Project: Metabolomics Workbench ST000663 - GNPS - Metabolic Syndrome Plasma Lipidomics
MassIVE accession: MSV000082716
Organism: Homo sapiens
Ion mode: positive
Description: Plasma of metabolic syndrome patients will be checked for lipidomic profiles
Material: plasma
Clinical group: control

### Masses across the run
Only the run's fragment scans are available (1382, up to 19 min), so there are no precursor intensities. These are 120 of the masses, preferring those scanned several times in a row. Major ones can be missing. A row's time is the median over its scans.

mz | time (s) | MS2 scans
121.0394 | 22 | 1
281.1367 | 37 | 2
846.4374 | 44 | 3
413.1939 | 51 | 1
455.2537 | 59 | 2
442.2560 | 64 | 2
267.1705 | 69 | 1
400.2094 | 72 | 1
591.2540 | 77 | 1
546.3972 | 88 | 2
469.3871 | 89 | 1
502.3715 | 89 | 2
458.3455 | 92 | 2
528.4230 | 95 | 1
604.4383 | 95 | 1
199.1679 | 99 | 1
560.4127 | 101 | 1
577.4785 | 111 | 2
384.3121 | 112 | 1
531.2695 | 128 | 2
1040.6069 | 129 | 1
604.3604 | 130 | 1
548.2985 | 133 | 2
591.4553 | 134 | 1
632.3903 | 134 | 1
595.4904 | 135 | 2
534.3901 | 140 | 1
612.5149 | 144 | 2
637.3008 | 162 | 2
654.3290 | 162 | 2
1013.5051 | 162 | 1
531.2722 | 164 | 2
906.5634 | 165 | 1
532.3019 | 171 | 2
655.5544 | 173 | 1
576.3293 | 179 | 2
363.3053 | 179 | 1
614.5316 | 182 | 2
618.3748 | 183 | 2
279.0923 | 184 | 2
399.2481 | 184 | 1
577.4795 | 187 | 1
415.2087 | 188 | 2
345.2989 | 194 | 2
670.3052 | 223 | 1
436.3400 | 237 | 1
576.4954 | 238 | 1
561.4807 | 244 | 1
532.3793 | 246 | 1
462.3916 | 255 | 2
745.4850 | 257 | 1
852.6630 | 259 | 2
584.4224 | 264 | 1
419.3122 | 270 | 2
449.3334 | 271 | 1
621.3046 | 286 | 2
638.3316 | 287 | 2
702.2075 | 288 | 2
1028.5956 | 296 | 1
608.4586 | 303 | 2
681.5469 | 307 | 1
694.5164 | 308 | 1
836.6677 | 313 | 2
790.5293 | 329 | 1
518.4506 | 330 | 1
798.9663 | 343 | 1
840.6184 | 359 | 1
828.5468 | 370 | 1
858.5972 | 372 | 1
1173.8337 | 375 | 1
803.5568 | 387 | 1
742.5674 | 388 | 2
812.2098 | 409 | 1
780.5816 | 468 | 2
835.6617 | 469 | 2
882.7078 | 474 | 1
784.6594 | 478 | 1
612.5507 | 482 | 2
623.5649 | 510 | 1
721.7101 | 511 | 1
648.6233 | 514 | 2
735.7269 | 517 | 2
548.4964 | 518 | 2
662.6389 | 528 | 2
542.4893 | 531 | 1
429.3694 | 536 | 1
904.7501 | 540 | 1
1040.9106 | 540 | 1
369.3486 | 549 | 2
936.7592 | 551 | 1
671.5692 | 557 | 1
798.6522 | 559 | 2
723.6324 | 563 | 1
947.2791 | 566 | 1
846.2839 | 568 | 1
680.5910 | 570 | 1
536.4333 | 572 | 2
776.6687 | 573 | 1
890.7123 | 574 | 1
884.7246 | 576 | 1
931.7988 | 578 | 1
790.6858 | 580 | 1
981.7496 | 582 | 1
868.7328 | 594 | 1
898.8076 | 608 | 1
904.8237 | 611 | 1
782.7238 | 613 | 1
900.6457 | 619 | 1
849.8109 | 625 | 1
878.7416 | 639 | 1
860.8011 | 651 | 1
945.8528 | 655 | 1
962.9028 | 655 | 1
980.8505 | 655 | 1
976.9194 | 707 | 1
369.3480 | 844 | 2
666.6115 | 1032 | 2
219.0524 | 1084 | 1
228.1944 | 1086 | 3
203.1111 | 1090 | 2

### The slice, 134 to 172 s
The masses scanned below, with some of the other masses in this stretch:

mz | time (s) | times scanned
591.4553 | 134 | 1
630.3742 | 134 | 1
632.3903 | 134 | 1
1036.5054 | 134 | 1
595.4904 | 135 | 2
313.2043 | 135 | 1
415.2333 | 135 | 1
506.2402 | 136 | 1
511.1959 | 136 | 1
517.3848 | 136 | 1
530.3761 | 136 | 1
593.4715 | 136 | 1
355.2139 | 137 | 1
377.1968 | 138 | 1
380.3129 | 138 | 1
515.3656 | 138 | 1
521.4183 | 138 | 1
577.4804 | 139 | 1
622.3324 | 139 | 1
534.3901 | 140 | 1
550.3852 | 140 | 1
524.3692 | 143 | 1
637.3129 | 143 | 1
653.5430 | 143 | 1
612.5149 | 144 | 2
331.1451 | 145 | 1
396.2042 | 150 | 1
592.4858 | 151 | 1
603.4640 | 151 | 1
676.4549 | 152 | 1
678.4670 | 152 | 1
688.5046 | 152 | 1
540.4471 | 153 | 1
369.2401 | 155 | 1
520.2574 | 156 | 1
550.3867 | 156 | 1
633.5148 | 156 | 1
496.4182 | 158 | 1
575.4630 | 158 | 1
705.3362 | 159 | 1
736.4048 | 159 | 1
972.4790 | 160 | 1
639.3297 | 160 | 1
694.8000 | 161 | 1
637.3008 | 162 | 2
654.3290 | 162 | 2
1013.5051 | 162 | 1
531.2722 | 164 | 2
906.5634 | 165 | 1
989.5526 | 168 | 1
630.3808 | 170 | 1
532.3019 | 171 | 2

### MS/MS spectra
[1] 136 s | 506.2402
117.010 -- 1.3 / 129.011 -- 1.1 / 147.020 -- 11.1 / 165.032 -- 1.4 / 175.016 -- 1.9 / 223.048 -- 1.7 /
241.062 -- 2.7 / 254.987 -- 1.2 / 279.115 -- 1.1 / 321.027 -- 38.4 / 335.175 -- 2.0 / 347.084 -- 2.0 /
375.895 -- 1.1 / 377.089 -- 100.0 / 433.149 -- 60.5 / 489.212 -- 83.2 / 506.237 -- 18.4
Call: C23H42NO7P2+; most likely C23H38O7P2 as [M+NH4]+. No structure assigned.
Possible structures for C23H38O7P2 [M+NH4]+ (probability):
CC(C)(C)c1cc(C(C)(C)C)c(OP2OCC3(CO2)COP(=O)(O)OC3)c(C(C)(C)C)c1 (in silico), p=18%
not listed, p=82%
Assigned peaks:
m/z 147.020 C5H8O3P+
m/z 321.027 C11H15O7P2+
m/z 377.089 C15H23O7P2+
m/z 489.212 C23H39O7P2+ (NH3 lost)
m/z 506.237 precursor

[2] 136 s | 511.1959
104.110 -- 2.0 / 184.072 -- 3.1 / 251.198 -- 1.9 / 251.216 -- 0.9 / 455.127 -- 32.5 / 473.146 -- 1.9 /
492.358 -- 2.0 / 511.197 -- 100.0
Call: Comes out with scan 1, and together they fit one molecule, C23H38O7P2, as [M+NH4]+ there and [M+Na]+ here. That would make the ion C23H38NaO7P2+.

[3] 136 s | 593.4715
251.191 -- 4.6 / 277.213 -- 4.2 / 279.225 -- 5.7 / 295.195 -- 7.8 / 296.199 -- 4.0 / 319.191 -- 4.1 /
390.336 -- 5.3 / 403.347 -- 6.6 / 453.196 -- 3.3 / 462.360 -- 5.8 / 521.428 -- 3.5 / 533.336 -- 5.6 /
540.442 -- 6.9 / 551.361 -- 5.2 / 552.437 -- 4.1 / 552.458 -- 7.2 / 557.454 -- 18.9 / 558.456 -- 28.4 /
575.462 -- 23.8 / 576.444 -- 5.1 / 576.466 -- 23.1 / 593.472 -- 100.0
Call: Composition C36H65O6+; not identified further. This scan alone may not settle the call.

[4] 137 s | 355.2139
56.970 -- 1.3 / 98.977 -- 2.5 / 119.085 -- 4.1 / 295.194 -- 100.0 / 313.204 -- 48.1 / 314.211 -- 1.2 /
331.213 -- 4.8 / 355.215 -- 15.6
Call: Losses from the precursor: C2H2O to 313.204, C2H4O2 to 295.194. Tentative formulas, best first: C17H31N4O2S+, score 0.33.

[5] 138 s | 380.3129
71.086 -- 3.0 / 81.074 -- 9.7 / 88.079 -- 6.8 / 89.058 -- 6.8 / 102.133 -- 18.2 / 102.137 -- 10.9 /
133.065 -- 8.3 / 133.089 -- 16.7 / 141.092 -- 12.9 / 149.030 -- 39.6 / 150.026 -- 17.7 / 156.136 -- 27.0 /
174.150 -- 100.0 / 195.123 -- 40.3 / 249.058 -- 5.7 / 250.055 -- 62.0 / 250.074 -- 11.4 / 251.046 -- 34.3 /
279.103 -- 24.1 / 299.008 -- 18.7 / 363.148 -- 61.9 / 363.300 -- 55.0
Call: Small ions: 141.092 C8H13O2+, 89.058 C4H9O2+.

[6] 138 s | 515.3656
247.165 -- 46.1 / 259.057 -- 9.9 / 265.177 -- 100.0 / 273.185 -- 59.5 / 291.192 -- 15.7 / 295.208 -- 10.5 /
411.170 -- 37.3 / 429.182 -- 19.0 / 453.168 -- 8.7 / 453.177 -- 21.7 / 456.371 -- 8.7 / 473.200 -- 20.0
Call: C30H52NaO5+; most likely C30H52O5 as [M+Na]+. No structure assigned.
Assigned peaks:
m/z 247.165 C14H24NaO2+
m/z 265.177 C14H26NaO3+
m/z 273.185 C18H25O2+
m/z 291.192 C16H28NaO3+

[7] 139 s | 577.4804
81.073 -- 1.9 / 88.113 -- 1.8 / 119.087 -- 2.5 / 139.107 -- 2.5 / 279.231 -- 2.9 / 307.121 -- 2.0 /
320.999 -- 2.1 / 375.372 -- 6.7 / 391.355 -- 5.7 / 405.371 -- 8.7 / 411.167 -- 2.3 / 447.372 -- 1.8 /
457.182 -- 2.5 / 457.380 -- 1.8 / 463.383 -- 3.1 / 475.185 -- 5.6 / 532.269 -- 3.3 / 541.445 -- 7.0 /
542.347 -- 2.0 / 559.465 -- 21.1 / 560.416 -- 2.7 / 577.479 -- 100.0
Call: Tentative composition C36H65O5+. This scan alone may not settle the call.

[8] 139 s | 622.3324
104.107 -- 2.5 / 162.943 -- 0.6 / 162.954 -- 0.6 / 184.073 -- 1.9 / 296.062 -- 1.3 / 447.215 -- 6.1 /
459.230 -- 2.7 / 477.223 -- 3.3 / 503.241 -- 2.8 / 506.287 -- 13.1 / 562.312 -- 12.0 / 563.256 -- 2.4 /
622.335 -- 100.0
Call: Losses from the precursor: C2H4O2 to 562.312. Small ions: 104.107 C5H14NO+.

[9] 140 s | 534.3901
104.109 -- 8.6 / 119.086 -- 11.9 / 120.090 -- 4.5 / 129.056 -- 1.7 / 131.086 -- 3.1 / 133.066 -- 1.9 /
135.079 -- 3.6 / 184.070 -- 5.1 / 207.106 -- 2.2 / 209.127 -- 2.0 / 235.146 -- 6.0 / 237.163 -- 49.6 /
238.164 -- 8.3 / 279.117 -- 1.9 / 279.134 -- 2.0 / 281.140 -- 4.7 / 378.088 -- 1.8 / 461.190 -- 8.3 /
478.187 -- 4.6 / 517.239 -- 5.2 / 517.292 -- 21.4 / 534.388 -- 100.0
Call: Tentative composition C28H57NO6P+. This scan alone may not settle the call.
Assigned peaks:
m/z 119.086 C9H11+
m/z 135.079 C9H11O+
m/z 235.146 C11H24O3P+
m/z 237.163 C18H21+
m/z 279.134 C12H24O5P+
m/z 534.388 precursor

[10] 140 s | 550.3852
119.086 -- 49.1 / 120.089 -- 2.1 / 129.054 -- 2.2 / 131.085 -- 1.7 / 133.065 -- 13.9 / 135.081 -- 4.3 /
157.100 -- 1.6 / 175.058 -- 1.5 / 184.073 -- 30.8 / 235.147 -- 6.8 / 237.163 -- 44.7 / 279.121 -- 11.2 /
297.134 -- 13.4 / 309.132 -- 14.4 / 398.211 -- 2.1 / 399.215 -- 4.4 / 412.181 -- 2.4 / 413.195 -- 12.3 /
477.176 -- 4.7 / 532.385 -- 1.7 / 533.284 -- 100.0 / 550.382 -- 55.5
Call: Composition C28H57NO7P+; not identified further. Class: Glycerophospholipids. This scan alone may not settle the call.
Assigned peaks:
m/z 119.086 C9H11+
m/z 133.065 C9H9O+
m/z 135.081 C9H11O+
m/z 184.073 C5H15NO4P+
m/z 235.147 C18H19+
m/z 237.163 C18H21+
m/z 550.382 precursor

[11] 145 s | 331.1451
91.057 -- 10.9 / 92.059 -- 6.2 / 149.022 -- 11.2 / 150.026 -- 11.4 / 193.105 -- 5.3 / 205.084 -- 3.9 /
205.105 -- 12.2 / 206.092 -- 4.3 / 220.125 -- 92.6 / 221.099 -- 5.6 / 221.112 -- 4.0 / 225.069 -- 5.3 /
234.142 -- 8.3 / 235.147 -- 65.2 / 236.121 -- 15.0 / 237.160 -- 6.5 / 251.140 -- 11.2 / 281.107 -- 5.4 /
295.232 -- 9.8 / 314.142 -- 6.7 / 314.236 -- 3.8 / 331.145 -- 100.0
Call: Tentative formulas, best first: C18H23N2O2S+, score 0.59. If right, neutral C18H22N2O2S, [M+H]+. If C18H23N2O2S+: fragments: 235.147 C18H19+, 225.069 C10H13N2O2S+, 221.112 C12H17N2S+, 221.099 C13H17OS+, 205.105 C13H17S+, 193.105 C12H17S+, 91.057 C4H11S+.

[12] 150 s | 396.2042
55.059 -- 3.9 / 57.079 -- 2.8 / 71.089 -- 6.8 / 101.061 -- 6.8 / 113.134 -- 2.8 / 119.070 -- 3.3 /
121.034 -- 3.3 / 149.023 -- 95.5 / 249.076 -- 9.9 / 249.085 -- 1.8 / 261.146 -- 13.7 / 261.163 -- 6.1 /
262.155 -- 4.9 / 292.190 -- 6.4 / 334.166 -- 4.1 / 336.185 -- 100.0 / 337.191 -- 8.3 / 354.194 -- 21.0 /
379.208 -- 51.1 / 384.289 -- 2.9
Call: Losses from the precursor: C2H2O to 354.194, C2H4O2 to 336.185.

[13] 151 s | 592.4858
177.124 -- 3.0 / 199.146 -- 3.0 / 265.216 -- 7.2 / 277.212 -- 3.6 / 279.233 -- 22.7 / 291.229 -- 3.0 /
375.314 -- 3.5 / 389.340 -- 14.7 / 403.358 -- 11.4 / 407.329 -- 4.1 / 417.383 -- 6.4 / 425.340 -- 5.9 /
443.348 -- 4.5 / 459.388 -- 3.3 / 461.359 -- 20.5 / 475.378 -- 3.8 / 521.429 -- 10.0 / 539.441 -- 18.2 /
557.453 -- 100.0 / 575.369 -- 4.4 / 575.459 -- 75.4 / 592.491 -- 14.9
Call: C36H66NO5+; most likely C36H62O5 as [M+NH4]+. No structure assigned.
Assigned peaks:
m/z 265.216 C17H29O2+
m/z 279.233 C18H31O2+
m/z 389.340 C26H45O2+
m/z 403.358 C27H47O2+
m/z 461.359 C29H49O4+
m/z 539.441 C36H59O3+ (2 H2O + NH3 lost)
m/z 557.453 C36H61O4+ (H2O + NH3 lost)
m/z 592.491 precursor

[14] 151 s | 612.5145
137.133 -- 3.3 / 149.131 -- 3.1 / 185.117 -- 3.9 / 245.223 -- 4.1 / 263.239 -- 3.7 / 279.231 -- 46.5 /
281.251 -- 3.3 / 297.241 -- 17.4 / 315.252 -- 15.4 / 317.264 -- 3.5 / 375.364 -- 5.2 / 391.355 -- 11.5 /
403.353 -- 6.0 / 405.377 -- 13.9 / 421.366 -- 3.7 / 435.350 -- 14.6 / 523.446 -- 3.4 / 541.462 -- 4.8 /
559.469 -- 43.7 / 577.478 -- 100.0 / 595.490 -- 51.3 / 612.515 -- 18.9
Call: C36H70NO6+; most likely C36H66O6 as [M+NH4]+. No structure assigned.
Assigned peaks:
m/z 279.231 C18H31O2+
m/z 297.241 C18H33O3+
m/z 315.252 C18H35O4+
m/z 391.355 C26H47O2+
m/z 541.462 C36H61O3+
m/z 559.469 C36H63O4+ (2 H2O + NH3 lost)
m/z 577.478 C36H65O5+ (H2O + NH3 lost)
m/z 595.490 C36H67O6+ (NH3 lost)
m/z 612.515 precursor

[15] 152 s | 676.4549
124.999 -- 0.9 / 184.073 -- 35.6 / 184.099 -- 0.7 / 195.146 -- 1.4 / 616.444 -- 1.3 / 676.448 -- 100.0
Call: Tentative composition C35H67NO9P+. This scan alone may not settle the call.
Assigned peaks:
m/z 184.073 C5H15NO4P+
m/z 676.448 precursor

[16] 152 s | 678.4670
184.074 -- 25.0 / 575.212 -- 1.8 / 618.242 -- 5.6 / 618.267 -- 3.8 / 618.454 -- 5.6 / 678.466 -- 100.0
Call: Tentative composition C35H69NO9P+. Class: Glycerophospholipids.
Assigned peaks:
m/z 184.074 C5H15NO4P+
m/z 678.466 precursor

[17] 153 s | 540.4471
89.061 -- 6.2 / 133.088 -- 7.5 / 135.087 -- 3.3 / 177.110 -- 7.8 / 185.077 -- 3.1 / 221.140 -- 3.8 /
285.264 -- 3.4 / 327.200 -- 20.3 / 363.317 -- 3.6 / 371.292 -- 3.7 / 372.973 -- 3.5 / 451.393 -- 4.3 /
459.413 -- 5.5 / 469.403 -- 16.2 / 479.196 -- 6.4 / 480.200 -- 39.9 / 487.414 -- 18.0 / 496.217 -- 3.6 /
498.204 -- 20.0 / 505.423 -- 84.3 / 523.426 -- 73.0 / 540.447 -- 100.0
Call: Tentative composition C29H58N5O4+. This spectrum alone may not be enough to confirm it.

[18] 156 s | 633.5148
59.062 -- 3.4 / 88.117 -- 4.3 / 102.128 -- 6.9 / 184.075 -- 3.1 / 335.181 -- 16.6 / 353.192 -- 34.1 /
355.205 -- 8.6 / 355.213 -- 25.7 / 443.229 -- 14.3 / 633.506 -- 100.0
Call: Tentative composition C38H69N2O5+. This ion alone may not settle the call.

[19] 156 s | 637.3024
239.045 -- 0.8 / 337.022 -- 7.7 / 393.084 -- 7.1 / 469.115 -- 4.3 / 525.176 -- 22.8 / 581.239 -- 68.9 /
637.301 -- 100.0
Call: Tentative composition C33H51O8P2+. This ion alone may not settle the call.
Assigned peaks:
m/z 337.022 C11H15O8P2+
m/z 393.084 C15H23O8P2+
m/z 469.115 C21H27O8P2+
m/z 525.176 C25H35O8P2+
m/z 581.239 C29H43O8P2+ (C4H8 lost)
m/z 637.301 precursor

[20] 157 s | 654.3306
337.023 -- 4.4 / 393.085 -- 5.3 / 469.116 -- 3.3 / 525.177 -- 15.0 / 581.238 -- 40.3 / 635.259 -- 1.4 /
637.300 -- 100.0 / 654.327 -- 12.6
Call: Tentatively CC(C)(C)c1ccc(OP2(=O)OCC3(CO2)COP(=O)(Oc2ccc(C(C)(C)C)cc2C(C)(C)C)OC3)c(C(C)(C)C)c1 (C33H50O8P2, [M+NH4]+).
Possible structures for C33H50O8P2 [M+NH4]+ (probability):
CC(C)(C)c1ccc(OP2(=O)OCC3(CO2)COP(=O)(Oc2ccc(C(C)(C)C)cc2C(C)(C)C)OC3)c(C(C)(C)C)c1, p=63%
not listed, p=37%
Assigned peaks:
m/z 393.085 C15H23O8P2+
m/z 525.177 C25H35O8P2+
m/z 581.238 C29H43O8P2+ (C4H11N lost)
m/z 637.300 C33H51O8P2+ (NH3 lost)
m/z 654.327 precursor

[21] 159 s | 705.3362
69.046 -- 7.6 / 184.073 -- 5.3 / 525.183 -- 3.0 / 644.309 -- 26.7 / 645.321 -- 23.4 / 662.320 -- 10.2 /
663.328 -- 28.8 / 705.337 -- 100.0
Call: Losses from the precursor: C2H2O to 663.328, C2H4O2 to 645.321. Tentative formulas, best first: C42H48F3O6+, score 0.84. If right, neutral C42H47F3O6, [M+H]+. If C42H48F3O6+: fragment formulas: 663.328 C40H46F3O5+, 645.321 C40H44F3O4+, 525.183 C30H28F3O5+.

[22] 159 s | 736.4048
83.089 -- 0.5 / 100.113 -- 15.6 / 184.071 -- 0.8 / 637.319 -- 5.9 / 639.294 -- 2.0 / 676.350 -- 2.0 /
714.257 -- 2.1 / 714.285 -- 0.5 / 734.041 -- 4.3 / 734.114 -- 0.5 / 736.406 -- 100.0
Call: Small ions: 100.113 C6H14N+. Tentative formulas, best first: C35H62NO15+, score 0.23.

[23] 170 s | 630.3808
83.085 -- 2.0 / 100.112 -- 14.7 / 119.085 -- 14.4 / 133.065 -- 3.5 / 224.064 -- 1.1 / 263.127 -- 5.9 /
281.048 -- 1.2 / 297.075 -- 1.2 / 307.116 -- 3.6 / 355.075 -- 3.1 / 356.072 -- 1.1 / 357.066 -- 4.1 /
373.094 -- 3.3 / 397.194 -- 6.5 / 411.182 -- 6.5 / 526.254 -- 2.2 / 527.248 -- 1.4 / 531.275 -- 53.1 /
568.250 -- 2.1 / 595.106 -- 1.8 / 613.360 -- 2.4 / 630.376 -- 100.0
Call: Small ions: 119.085 C9H11+, 100.112 C6H14N+.

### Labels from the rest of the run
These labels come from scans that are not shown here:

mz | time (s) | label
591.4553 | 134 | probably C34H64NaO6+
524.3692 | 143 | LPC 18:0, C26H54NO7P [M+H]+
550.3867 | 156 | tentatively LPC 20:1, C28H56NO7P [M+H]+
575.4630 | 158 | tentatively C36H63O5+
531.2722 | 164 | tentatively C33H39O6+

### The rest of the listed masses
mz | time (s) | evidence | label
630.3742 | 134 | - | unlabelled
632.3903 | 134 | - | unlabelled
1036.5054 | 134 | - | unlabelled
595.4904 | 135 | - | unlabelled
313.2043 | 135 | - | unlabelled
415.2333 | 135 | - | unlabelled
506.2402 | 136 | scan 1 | probably C23H38O7P2 [M+NH4]+
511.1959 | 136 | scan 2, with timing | probably [M+Na]+ of the molecule that gives 506.2402 (C23H38O7P2)
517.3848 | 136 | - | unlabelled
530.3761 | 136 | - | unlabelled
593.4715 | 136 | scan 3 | probably C36H65O6+
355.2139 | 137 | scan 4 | unlabelled
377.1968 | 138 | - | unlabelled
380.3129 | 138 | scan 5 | unlabelled
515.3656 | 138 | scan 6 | probably C30H52O5 [M+Na]+
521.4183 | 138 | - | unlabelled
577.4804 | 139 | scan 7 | tentatively C36H65O5+
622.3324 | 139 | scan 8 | unlabelled
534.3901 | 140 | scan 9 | tentatively C28H57NO6P+
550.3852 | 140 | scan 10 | probably C28H57NO7P+
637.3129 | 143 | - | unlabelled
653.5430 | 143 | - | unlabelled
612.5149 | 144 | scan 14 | probably C36H66O6 [M+NH4]+
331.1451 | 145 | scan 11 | unlabelled
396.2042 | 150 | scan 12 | unlabelled
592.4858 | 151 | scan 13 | probably C36H62O5 [M+NH4]+
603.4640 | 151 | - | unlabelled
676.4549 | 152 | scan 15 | tentatively C35H67NO9P+
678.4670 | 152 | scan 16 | tentatively C35H69NO9P+
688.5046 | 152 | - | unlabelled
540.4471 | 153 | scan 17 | tentatively C29H58N5O4+
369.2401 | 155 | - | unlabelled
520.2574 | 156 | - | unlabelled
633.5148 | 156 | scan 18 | tentatively C38H69N2O5+
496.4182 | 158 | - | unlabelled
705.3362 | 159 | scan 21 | unlabelled
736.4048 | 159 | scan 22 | unlabelled
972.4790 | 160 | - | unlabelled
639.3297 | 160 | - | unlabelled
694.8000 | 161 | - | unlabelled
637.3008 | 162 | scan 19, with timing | probably [M+H]+ of the molecule that gives 654.3290 (C33H50O8P2), usually a lab contaminant
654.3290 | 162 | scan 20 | tentatively CC(C)(C)c1ccc(OP2(=O)OCC3(CO2)COP(=O)(Oc2ccc(C(C)(C)C)cc2C(C)(C)C)OC3)c(C(C)(C)C)c1, C33H50O8P2 [M+NH4]+, usually a lab contaminant
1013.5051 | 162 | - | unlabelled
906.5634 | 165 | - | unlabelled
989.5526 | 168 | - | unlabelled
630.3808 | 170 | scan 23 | unlabelled
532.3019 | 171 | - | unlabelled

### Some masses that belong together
- At 136 s, 2 masses probably come from one molecule, C23H38O7P2: 506.2402 [M+NH4]+ and 511.1959 [M+Na]+.
- At 162 s, 2 masses probably come from one molecule, tentatively CC(C)(C)c1ccc(OP2(=O)OCC3(CO2)COP(=O)(Oc2ccc(C(C)(C)C)cc2C(C)(C)C)OC3)c(C(C)(C)C)c1 (C33H50O8P2), usually a lab contaminant: 654.3290 [M+NH4]+ and 637.3008 [M+H]+.